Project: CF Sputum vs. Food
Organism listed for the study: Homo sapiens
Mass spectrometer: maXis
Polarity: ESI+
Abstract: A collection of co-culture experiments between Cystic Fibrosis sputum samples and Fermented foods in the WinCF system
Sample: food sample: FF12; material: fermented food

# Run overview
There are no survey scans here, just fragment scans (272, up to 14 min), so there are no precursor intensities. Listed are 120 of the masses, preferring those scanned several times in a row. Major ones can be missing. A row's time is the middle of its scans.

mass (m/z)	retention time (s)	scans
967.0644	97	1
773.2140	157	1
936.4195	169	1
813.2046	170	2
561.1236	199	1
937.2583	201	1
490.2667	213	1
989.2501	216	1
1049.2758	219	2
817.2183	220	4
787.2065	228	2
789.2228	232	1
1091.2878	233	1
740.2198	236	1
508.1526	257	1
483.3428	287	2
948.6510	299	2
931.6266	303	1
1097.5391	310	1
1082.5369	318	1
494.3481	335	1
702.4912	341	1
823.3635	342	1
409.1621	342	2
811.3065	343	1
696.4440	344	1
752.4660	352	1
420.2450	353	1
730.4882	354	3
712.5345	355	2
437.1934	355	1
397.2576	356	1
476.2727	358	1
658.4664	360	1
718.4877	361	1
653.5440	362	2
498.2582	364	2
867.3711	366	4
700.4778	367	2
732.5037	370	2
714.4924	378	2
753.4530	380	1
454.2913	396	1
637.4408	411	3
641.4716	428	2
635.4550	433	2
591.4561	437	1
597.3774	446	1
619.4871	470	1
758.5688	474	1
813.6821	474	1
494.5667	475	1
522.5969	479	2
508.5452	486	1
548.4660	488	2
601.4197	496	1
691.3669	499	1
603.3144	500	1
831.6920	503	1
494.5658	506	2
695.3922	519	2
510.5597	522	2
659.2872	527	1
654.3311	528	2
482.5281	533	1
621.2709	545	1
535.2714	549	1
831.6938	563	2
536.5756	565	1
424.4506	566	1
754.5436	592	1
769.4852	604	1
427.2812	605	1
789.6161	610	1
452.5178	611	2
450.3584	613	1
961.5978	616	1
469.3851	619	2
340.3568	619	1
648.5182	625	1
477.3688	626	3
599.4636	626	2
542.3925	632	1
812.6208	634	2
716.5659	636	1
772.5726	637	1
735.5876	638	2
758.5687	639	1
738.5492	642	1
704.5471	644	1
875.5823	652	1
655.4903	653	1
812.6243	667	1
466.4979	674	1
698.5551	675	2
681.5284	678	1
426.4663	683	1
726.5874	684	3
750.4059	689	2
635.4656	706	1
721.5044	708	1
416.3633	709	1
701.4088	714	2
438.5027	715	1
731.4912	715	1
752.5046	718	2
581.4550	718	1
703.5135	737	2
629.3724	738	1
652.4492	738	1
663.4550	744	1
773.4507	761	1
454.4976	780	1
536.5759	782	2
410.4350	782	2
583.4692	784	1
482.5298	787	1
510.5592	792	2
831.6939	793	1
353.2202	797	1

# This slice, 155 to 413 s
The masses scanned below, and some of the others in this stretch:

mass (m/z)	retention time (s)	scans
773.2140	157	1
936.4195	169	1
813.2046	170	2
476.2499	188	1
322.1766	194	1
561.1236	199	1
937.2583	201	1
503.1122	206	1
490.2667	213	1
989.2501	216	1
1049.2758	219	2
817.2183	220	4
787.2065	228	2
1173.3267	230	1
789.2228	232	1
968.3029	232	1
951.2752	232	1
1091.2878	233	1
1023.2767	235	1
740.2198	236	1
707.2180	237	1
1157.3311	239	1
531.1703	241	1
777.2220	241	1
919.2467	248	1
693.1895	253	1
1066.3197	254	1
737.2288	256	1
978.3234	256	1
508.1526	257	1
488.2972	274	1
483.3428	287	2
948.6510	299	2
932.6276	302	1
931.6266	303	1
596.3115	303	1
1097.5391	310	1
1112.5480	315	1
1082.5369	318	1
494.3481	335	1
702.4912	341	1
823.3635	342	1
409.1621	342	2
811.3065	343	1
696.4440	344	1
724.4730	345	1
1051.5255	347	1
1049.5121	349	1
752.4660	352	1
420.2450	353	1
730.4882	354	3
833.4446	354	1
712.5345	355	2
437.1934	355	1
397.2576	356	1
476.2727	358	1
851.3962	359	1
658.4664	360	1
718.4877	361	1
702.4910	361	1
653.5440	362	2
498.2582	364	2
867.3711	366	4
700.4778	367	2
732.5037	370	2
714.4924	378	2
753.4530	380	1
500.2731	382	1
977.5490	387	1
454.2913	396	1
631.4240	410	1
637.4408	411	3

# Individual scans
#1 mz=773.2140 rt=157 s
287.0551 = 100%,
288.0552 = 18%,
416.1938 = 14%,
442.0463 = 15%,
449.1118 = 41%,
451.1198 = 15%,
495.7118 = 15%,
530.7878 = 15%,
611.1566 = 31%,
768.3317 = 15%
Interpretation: Likely formula C33H40O21 ([M+H]+, ion C33H41O21+).

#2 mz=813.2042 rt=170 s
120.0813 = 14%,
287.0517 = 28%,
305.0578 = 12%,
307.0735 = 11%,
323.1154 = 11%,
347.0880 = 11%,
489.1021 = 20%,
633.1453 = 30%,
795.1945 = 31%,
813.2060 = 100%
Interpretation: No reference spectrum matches. No confident formula. Losses from the precursor: H2O to 795.1945, C12H20O10 to 489.1021. By mass alone: 120.0813 C8H10N+. Commonly read as 120.0813 (phenylalanine immonium), though other structures fit.

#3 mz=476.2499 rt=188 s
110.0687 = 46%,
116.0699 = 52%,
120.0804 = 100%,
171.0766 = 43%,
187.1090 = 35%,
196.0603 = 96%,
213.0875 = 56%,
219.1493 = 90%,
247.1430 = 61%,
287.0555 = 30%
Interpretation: Best ion formula, uncertain: C23H34N5O6+.
Assigned peaks:
- 116.0699 C5H10NO2+
- 120.0804 C8H10N+
- 171.0766 C7H11N2O3+
- 196.0603 C9H10NO4+
- 213.0875 C9H13N2O4+
- 219.1493 C13H19N2O+
- 287.0555 C15H11O6+

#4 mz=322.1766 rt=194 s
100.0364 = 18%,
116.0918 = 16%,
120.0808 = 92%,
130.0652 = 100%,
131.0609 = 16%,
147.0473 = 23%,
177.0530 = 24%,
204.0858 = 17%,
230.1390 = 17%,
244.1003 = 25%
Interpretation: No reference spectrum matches. Formula candidates: C16H24N3O4+, score 0.12. By mass alone: 131.0609 C8H7N2+, 130.0652 C9H8N+, 120.0808 C8H10N+. Commonly read as 130.0652 (indole methylene), 120.0808 (phenylalanine immonium), though other structures fit.

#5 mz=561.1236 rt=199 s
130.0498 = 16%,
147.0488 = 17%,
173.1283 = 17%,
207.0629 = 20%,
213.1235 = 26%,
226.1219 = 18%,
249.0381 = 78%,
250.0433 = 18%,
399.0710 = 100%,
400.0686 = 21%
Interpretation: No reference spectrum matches. No confident formula. Losses from the precursor: C6H10O5 to 399.0710. By mass alone: 130.0498 C5H8NO3+.

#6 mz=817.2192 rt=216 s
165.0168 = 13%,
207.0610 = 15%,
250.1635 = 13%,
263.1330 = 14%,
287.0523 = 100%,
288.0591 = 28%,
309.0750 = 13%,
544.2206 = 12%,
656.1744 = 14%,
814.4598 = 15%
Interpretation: Best ion formula, uncertain: C38H41O20+. This scan alone may not settle the call.

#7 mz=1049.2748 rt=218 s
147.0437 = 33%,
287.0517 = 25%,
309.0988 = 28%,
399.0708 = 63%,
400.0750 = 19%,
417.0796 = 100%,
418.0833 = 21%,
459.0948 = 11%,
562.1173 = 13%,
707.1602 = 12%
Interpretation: Best ion formula, uncertain: C47H53O27+.

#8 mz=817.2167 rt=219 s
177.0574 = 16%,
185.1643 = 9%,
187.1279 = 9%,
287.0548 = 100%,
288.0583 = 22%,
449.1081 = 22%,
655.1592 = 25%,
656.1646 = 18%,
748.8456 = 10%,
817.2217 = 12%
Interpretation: Best ion formula, uncertain: C38H41O20+. This scan alone may not settle the call.
Assigned peaks:
- 287.0548 C15H11O6+
- 449.1081 C21H21O11+
- 817.2217 C38H41O20+ (precursor)
Candidates, with the chance of each:
- COc1cc(C=CC(=O)OCC2OC(OCC3OC(Oc4cc5c(O)cc(O)cc5[o+]c4-c4ccc(O)c(O)c4)C(O)C(O)C3O)C(O)C(O)C2O)cc(OC)c1O as [M]+, p=10%
- COc1cc(C=CC(=O)OCC2OC(Oc3c(-c4ccc(O)cc4)oc4cc(OC5OC(CO)C(O)C(O)C5O)cc(O)c4c3=O)C(O)C(O)C2O)cc(OC)c1O as [M+H]+, p=4%
- COc1cc(C=CC(=O)OCC2OC(Oc3ccc(-c4oc5cc(O)cc(O)c5c(=O)c4OC4OC(CO)C(O)C(O)C4O)cc3)C(O)C(O)C2O)cc(OC)c1O as [M+H]+, p=3%
- COc1cc(C=CC(=O)OCC2OC(Oc3cc(O)c4c(=O)c(OC5OC(CO)C(O)C(O)C5O)c(-c5ccc(O)cc5)oc4c3)C(O)C(O)C2O)cc(OC)c1O as [M+H]+, p=3%
- not listed, p=80%

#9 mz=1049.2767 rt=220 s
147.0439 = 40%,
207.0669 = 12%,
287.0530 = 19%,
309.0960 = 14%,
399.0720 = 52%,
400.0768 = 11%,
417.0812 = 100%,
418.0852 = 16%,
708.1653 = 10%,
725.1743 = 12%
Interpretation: Best ion formula, uncertain: C47H53O27+. Likely class: Flavonoids.
Assigned peaks:
- 147.0439 C9H7O2+
- 309.0960 C15H17O7+
- 399.0720 C20H15O9+
- 417.0812 C20H17O10+
- 725.1743 C35H33O17+

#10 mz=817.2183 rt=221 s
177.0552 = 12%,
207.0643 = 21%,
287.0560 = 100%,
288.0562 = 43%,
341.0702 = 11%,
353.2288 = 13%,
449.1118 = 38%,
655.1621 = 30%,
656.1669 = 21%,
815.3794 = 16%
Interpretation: Best ion formula, uncertain: C38H41O20+. This scan alone may not settle the call.

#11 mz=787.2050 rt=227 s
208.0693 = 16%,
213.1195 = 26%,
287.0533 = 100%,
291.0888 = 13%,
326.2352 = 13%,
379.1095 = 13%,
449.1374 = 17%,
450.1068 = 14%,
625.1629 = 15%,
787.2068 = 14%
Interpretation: Best ion formula, uncertain: C37H39O19+. Another ion of the same compound would help confirm this.

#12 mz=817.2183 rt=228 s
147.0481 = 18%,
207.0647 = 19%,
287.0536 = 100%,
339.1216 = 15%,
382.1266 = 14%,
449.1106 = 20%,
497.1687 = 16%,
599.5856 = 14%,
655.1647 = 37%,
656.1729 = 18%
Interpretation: Composition C38H41O20+; not identified further.

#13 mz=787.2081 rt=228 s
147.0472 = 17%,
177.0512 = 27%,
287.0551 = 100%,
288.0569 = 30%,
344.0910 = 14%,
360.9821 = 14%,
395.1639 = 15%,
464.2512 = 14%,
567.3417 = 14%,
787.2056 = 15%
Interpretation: Best ion formula, uncertain: C37H39O19+. Another ion of the same compound would help confirm this.

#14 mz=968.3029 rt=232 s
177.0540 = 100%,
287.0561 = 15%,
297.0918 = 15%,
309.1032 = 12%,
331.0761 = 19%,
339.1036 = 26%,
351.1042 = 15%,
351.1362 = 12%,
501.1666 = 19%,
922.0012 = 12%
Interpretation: Likely formula C43H50O24 ([M+NH4]+, ion C43H54NO24+).
Assigned peaks:
- 177.0540 C10H9O3+
- 287.0561 C15H11O6+
- 297.0918 C21H13O2+
- 339.1036 C23H15O3+
Candidates for C43H50O24 [M+NH4]+, with the chance of each:
- COc1cc(C=CC(=O)OCC2OC(Oc3cc(O)cc4c3C=C(OC3OC(COC5OC(C)C(O)C(O)C5O)C(O)C(O)C3O)C(c3cc(O)c(O)c(O)c3)O4)C(O)C(O)C2O)ccc1O, p=13%
- COc1cc(C=CC(=O)OC2C(OC3C(OC4=Cc5c(cc(O)cc5OC5OC(CO)C(O)C(O)C5O)OC4c4ccc(O)c(O)c4)OC(CO)C(O)C3O)OCC(O)C2O)cc(OC)c1O, p=12%
- COc1cc(C=CC(=O)OCC2OC(OCC3OC(OC4=Cc5c(O)cc(O)cc5OC4c4ccc(O)c(O)c4)C(OCC4OC(O)C(O)C4O)C(O)C3O)C(O)C(O)C2O)cc(OC)c1O, p=9%
- COc1cc(C=CC(=O)OCC2OC(OCC3OC(OC4=Cc5c(O)cc(O)cc5OC4c4ccc(O)c(O)c4)C(OC4OCC(O)C(O)C4O)C(O)C3O)C(O)C(O)C2O)cc(OC)c1O, p=6%
- COc1cc(C=CC(=O)OCC2OC(OC3=Cc4c(cc(O)cc4OC4OC(CO)C(O)C(O)C4O)OC3c3ccc(O)c(O)c3)C(OC3OC(CO)C(O)C(O)C3O)C(O)C2O)ccc1O, p=6%
- not listed, p=54%

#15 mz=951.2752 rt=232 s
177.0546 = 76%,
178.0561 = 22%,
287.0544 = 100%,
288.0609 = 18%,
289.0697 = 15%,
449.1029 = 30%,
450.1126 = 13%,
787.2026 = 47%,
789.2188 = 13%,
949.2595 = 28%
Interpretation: Best ion formula, uncertain: C43H51O24+. Another ion of the same compound would help confirm this.
Assigned peaks:
- 177.0546 C10H9O3+
- 287.0544 C15H11O6+
- 289.0697 C15H13O6+
- 449.1029 C28H17O6+
- 450.1126 C28H18O6+•

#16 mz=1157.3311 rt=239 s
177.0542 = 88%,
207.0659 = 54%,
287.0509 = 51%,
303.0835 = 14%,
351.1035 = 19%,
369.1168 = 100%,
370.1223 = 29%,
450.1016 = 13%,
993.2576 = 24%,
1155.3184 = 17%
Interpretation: Best ion formula, uncertain: C54H61O28+.
Assigned peaks:
- 177.0542 C10H9O3+
- 207.0659 C11H11O4+
- 351.1035 C24H15O3+
- 369.1168 C17H21O9+
- 450.1016 C17H22O14+•

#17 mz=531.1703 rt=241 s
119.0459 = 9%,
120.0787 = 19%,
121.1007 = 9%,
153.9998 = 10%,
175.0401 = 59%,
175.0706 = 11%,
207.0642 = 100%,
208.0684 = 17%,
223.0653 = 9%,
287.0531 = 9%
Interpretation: Composition C23H31O14+; not identified further.

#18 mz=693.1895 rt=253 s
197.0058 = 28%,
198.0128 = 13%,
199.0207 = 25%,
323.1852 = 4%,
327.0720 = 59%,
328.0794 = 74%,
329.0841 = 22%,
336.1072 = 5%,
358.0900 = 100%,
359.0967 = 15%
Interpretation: Best ion formula, uncertain: C32H34N2NaO14+.
Assigned peaks:
- 197.0058 C6H6NaO6+
- 323.1852 C18H27O5+
- 327.0720 C14H15O9+
- 328.0794 C15H15NNaO6+
- 358.0900 C16H17NNaO7+

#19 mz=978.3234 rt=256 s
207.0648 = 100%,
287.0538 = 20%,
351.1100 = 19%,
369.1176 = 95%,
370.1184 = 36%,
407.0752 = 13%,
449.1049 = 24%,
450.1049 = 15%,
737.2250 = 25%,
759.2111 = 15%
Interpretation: Composition C45H56NO23+; not identified further. Likely class: Cinnamic acids and derivatives.
Assigned peaks:
- 207.0648 C11H11O4+
- 351.1100 C20H17NO5+•
- 369.1176 C17H21O9+
- 407.0752 C22H15O8+
- 450.1049 C20H20NO11+
- 737.2250 C26H43NO23+•
- 759.2111 C36H39O18+

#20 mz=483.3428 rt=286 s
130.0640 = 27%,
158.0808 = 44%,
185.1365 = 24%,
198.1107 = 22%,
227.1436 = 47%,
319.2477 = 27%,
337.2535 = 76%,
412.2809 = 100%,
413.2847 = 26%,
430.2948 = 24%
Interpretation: Likely glycocholic acid, CC(CCC(=O)NCC(=O)O)C1CCC2C3C(O)CC4CC(O)CCC4(C)C3CC(O)C12C or a close isomer (C26H43NO6, [M+NH4]+).

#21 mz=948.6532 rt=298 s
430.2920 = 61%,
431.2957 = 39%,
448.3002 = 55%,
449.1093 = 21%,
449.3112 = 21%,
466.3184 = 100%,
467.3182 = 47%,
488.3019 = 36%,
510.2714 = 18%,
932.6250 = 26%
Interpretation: Composition C52H90N3O12+; not identified further. Another ion of the same compound would help confirm this.
Assigned peaks:
- 430.2920 C21H40N3O6+
- 431.2957 C30H39O2+
- 449.3112 C23H45O8+
- 466.3184 C26H44NO6+
- 467.3182 C30H43O4+
- 488.3019 C28H42NO6+
- 510.2714 C26H40NO9+
- 932.6250 C51H86N3O12+

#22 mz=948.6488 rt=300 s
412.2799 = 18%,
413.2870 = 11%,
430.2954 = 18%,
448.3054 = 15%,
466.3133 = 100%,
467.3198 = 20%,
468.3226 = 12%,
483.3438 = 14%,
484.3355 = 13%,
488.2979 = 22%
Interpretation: Composition C52H90N3O12+; not identified further. Another ion of the same compound would help confirm this.
Assigned peaks:
- 412.2799 C21H38N3O5+
- 413.2870 C18H41N2O8+
- 430.2954 C26H40NO4+
- 448.3054 C26H42NO5+
- 468.3226 C28H42N3O3+
- 483.3438 C26H47N2O6+

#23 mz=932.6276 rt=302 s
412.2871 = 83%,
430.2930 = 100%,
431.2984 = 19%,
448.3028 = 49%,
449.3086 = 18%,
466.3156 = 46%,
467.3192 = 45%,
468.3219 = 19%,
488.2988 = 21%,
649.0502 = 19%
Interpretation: Composition C52H87N2O12+; not identified further. What was isolated is the M+1 isotope of that ion.

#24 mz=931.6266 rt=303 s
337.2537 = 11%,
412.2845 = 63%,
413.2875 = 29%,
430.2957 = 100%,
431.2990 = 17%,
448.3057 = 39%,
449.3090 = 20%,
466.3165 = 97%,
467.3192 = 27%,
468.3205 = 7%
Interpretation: Composition C52H87N2O12+; not identified further.
Assigned peaks:
- 337.2537 C24H33O+
- 412.2845 C26H38NO3+
- 430.2957 C26H40NO4+
- 448.3057 C26H42NO5+
- 449.3090 C33H39N+•
- 466.3165 C26H44NO6+

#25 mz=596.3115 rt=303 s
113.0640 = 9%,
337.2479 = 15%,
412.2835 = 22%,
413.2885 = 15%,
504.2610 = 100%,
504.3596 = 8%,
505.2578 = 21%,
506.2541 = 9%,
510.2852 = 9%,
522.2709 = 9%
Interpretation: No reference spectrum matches. No confident formula.

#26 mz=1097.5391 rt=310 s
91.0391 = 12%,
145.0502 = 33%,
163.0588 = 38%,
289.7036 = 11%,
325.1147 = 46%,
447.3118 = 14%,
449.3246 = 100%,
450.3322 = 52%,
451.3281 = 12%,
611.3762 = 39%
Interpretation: Likely formula C51H84O25 ([M+H]+, ion C51H85O25+).
Assigned peaks:
- 91.0391 C3H7O3+
- 145.0502 C6H9O4+
- 325.1147 C12H21O10+
- 447.3118 C27H43O5+
- 449.3246 C27H45O5+
Candidates, with the chance of each:
- CC(CCC1(O)OC2CC3C4CCC5CC(OC6OC(CO)C(OC7OC(CO)C(O)C(O)C7O)C(O)C6OC6OC(CO)C(O)C(O)C6O)CCC5(C)C4CC(=O)C3(C)C2C1C)COC1OC(CO)C(O)C(O)C1O as [M+H]+, p=10%
- Ampeloside Bf1, CC(CCC1(O)OC2CC3C4CC(O)C5CC(OC6OC(CO)C(OC7OC(CO)C(O)C(OC8OC(CO)C(O)C(O)C8O)C7O)C(O)C6O)C(O)CC5(C)C4CCC3(C)C2C1C)COC1OC(CO)C(O)C(O)C1O as [M+H-H2O]+, p=8%
- CC1CCC2(OC1)OC1CC3C4CC(O)C5CC(OC6OC(CO)C(OC7OC(CO)C(O)C(OC8OC(CO)C(O)C(O)C8O)C7OC7OC(CO)C(O)C(O)C7O)C(O)C6O)C(O)CC5(C)C4CCC3(C)C1C2C as [M+H]+, p=6%
- CC(CCC1(O)OC2CC3C4CCC5CC(OC6OC(CO)C(OC7OC(CO)C(O)C(O)C7OC7OC(CO)C(O)C(O)C7O)C(O)C6O)CCC5(C)C4CC(=O)C3(C)C2C1C)COC1OC(CO)C(O)C(O)C1O as [M+H]+, p=4%
- not listed, p=72%

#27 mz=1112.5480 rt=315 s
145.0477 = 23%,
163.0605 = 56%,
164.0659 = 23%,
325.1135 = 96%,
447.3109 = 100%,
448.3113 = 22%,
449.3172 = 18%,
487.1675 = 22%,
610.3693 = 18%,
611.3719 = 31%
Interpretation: Likely formula C51H82O25 ([M+NH4]+, ion C51H86NO25+).
Assigned peaks:
- 163.0605 C6H11O5+
- 325.1135 C12H21O10+
- 447.3109 C27H43O5+
- 448.3113 C34H40+•
- 487.1675 C18H31O15+

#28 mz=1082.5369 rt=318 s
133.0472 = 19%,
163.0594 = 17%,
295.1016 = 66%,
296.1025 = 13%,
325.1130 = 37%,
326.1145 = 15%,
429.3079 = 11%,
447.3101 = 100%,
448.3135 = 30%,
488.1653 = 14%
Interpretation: Tentatively CC1CCC2(OC1)OC1CC3C4CC(O)C5CC(OC6OC(CO)C(OC7OC(CO)C(O)C(OC8OCC(O)C(O)C8O)C7OC7OC(CO)C(O)C(O)C7O)C(O)C6O)CCC5(C)C4CC(=O)C3(C)C1C2C or a related isomer (C50H80O24, [M+NH4]+). Likely class: Steroids and steroid derivatives.
Assigned peaks:
- 163.0594 C6H11O5+
- 295.1016 C11H19O9+
- 325.1130 C12H21O10+
- 447.3101 C27H43O5+
- 488.1653 C35H22NO2+

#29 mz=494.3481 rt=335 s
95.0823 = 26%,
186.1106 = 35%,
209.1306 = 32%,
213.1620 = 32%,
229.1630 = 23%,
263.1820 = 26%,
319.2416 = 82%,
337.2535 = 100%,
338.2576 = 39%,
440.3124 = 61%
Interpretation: Likely formula C28H47NO6 ([M+H]+, ion C28H48NO6+). Much of the strong signal is not assigned to this ion.

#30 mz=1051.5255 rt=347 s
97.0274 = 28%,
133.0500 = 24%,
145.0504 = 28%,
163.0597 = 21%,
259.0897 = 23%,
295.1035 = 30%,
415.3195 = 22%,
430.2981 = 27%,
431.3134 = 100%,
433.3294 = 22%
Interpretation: Best ion formula, uncertain: C50H81O23+. What was isolated is the M+2 isotope of that ion.

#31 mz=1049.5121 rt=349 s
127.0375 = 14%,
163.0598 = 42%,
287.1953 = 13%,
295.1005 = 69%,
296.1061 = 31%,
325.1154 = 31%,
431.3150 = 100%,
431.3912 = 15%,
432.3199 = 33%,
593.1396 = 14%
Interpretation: Likely Terrestrosin D, CC1CCC2(OC1)OC1CC3C4CCC5CC(OC6OC(CO)C(OC7OC(CO)C(O)C(OC8OCC(O)C(O)C8O)C7OC7OC(CO)C(O)C(O)C7O)C(O)C6O)CCC5(C)C4CC(=O)C3(C)C1C2C or a close isomer (C50H80O23, [M+H]+).

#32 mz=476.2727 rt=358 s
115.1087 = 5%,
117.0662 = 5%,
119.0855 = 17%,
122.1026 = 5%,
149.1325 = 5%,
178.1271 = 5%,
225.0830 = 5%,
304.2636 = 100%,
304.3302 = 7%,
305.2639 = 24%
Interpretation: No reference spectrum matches. No confident formula. By mass alone: 149.1325 C11H17+, 119.0855 C9H11+, 117.0662 C4H9N2O2+.

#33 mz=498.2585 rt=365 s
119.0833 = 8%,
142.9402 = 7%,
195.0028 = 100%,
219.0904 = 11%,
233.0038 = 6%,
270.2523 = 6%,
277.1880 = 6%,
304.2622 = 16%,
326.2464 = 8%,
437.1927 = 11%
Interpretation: Best ion formula, uncertain: C23H42NNaO7P+. Likely class: Glycerophospholipids.
Assigned peaks:
- 195.0028 C3H9NaO6P+
- 304.2622 C18H35NNaO+
Candidates for C23H42NO7P [M+Na]+, with the chance of each:
- GP-NAE 18:3, CCCCCC=CCC=CCC=CCCCCC(=O)NCCOP(=O)(O)OCC(O)CO, p=29%
- not listed, p=71%

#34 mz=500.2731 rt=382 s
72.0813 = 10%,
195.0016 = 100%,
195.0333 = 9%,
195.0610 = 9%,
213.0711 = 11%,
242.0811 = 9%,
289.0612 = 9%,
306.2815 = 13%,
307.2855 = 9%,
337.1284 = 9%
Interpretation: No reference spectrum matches. No confident formula. By mass alone: 72.0813 C4H10N+.

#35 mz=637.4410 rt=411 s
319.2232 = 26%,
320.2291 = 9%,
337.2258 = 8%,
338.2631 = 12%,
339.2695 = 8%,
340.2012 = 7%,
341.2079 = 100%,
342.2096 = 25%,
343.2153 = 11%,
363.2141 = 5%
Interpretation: Best ion formula, uncertain: C35H61N2O8+.
Assigned peaks:
- 319.2232 C15H31N2O5+
- 339.2695 C24H35O+
- 341.2079 C17H29N2O5+
- 363.2141 C16H31N2O7+

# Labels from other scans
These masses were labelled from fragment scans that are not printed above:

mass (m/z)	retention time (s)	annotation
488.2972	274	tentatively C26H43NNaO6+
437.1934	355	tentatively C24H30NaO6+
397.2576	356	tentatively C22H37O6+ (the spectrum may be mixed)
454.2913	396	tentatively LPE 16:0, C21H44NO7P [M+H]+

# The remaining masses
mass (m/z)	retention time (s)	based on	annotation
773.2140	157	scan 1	probably C33H40O21 [M+H]+
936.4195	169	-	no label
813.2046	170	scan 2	no label
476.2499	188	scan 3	tentatively C23H34N5O6+
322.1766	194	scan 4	no label
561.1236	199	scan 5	no label
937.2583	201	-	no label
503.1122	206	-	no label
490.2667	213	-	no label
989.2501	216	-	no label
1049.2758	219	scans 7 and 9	tentatively C47H53O27+
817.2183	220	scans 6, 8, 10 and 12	tentatively C38H41O20+
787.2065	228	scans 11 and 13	tentatively C37H39O19+
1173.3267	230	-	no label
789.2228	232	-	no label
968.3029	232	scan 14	probably C43H50O24 [M+NH4]+
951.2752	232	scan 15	tentatively C43H51O24+
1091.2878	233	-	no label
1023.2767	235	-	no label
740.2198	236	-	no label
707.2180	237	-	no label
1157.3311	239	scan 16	tentatively C54H61O28+
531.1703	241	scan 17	probably C23H31O14+
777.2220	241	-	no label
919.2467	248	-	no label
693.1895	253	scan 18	tentatively C32H34N2NaO14+
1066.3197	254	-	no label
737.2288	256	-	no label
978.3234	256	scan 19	C45H56NO23+
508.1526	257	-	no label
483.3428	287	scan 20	likely glycocholic acid or an isomer, C26H43NO6 [M+NH4]+
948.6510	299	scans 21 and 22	probably C52H90N3O12+
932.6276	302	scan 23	perhaps an isotope peak of C52H87N2O12+
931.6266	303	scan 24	C52H87N2O12+
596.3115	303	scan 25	no label
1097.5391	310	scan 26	probably C51H84O25 [M+H]+
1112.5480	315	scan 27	probably C51H82O25 [M+NH4]+
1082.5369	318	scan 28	tentatively CC1CCC2(OC1)OC1CC3C4CC(O)C5CC(OC6OC(CO)C(OC7OC(CO)C(O)C(OC8OCC(O)C(O)C8O)C7OC7OC(CO)C(O)C(O)C7O)C(O)C6O)CCC5(C)C4CC(=O)C3(C)C1C2C or an isomer, C50H80O24 [M+NH4]+
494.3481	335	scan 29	probably C28H47NO6 [M+H]+ (the spectrum may be mixed)
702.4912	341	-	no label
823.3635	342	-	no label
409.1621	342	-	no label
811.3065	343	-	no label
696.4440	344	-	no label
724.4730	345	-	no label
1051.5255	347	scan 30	perhaps an isotope peak of C50H81O23+
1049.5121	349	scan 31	likely Terrestrosin D or an isomer, C50H80O23 [M+H]+
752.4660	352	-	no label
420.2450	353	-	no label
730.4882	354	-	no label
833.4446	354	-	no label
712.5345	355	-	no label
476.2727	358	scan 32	no label
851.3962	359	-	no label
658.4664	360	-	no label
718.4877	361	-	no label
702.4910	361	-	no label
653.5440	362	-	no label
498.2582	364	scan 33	tentatively C23H42NNaO7P+
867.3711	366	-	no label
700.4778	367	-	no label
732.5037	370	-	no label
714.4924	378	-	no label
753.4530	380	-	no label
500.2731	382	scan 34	no label
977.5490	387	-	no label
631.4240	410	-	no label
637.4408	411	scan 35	tentatively C35H61N2O8+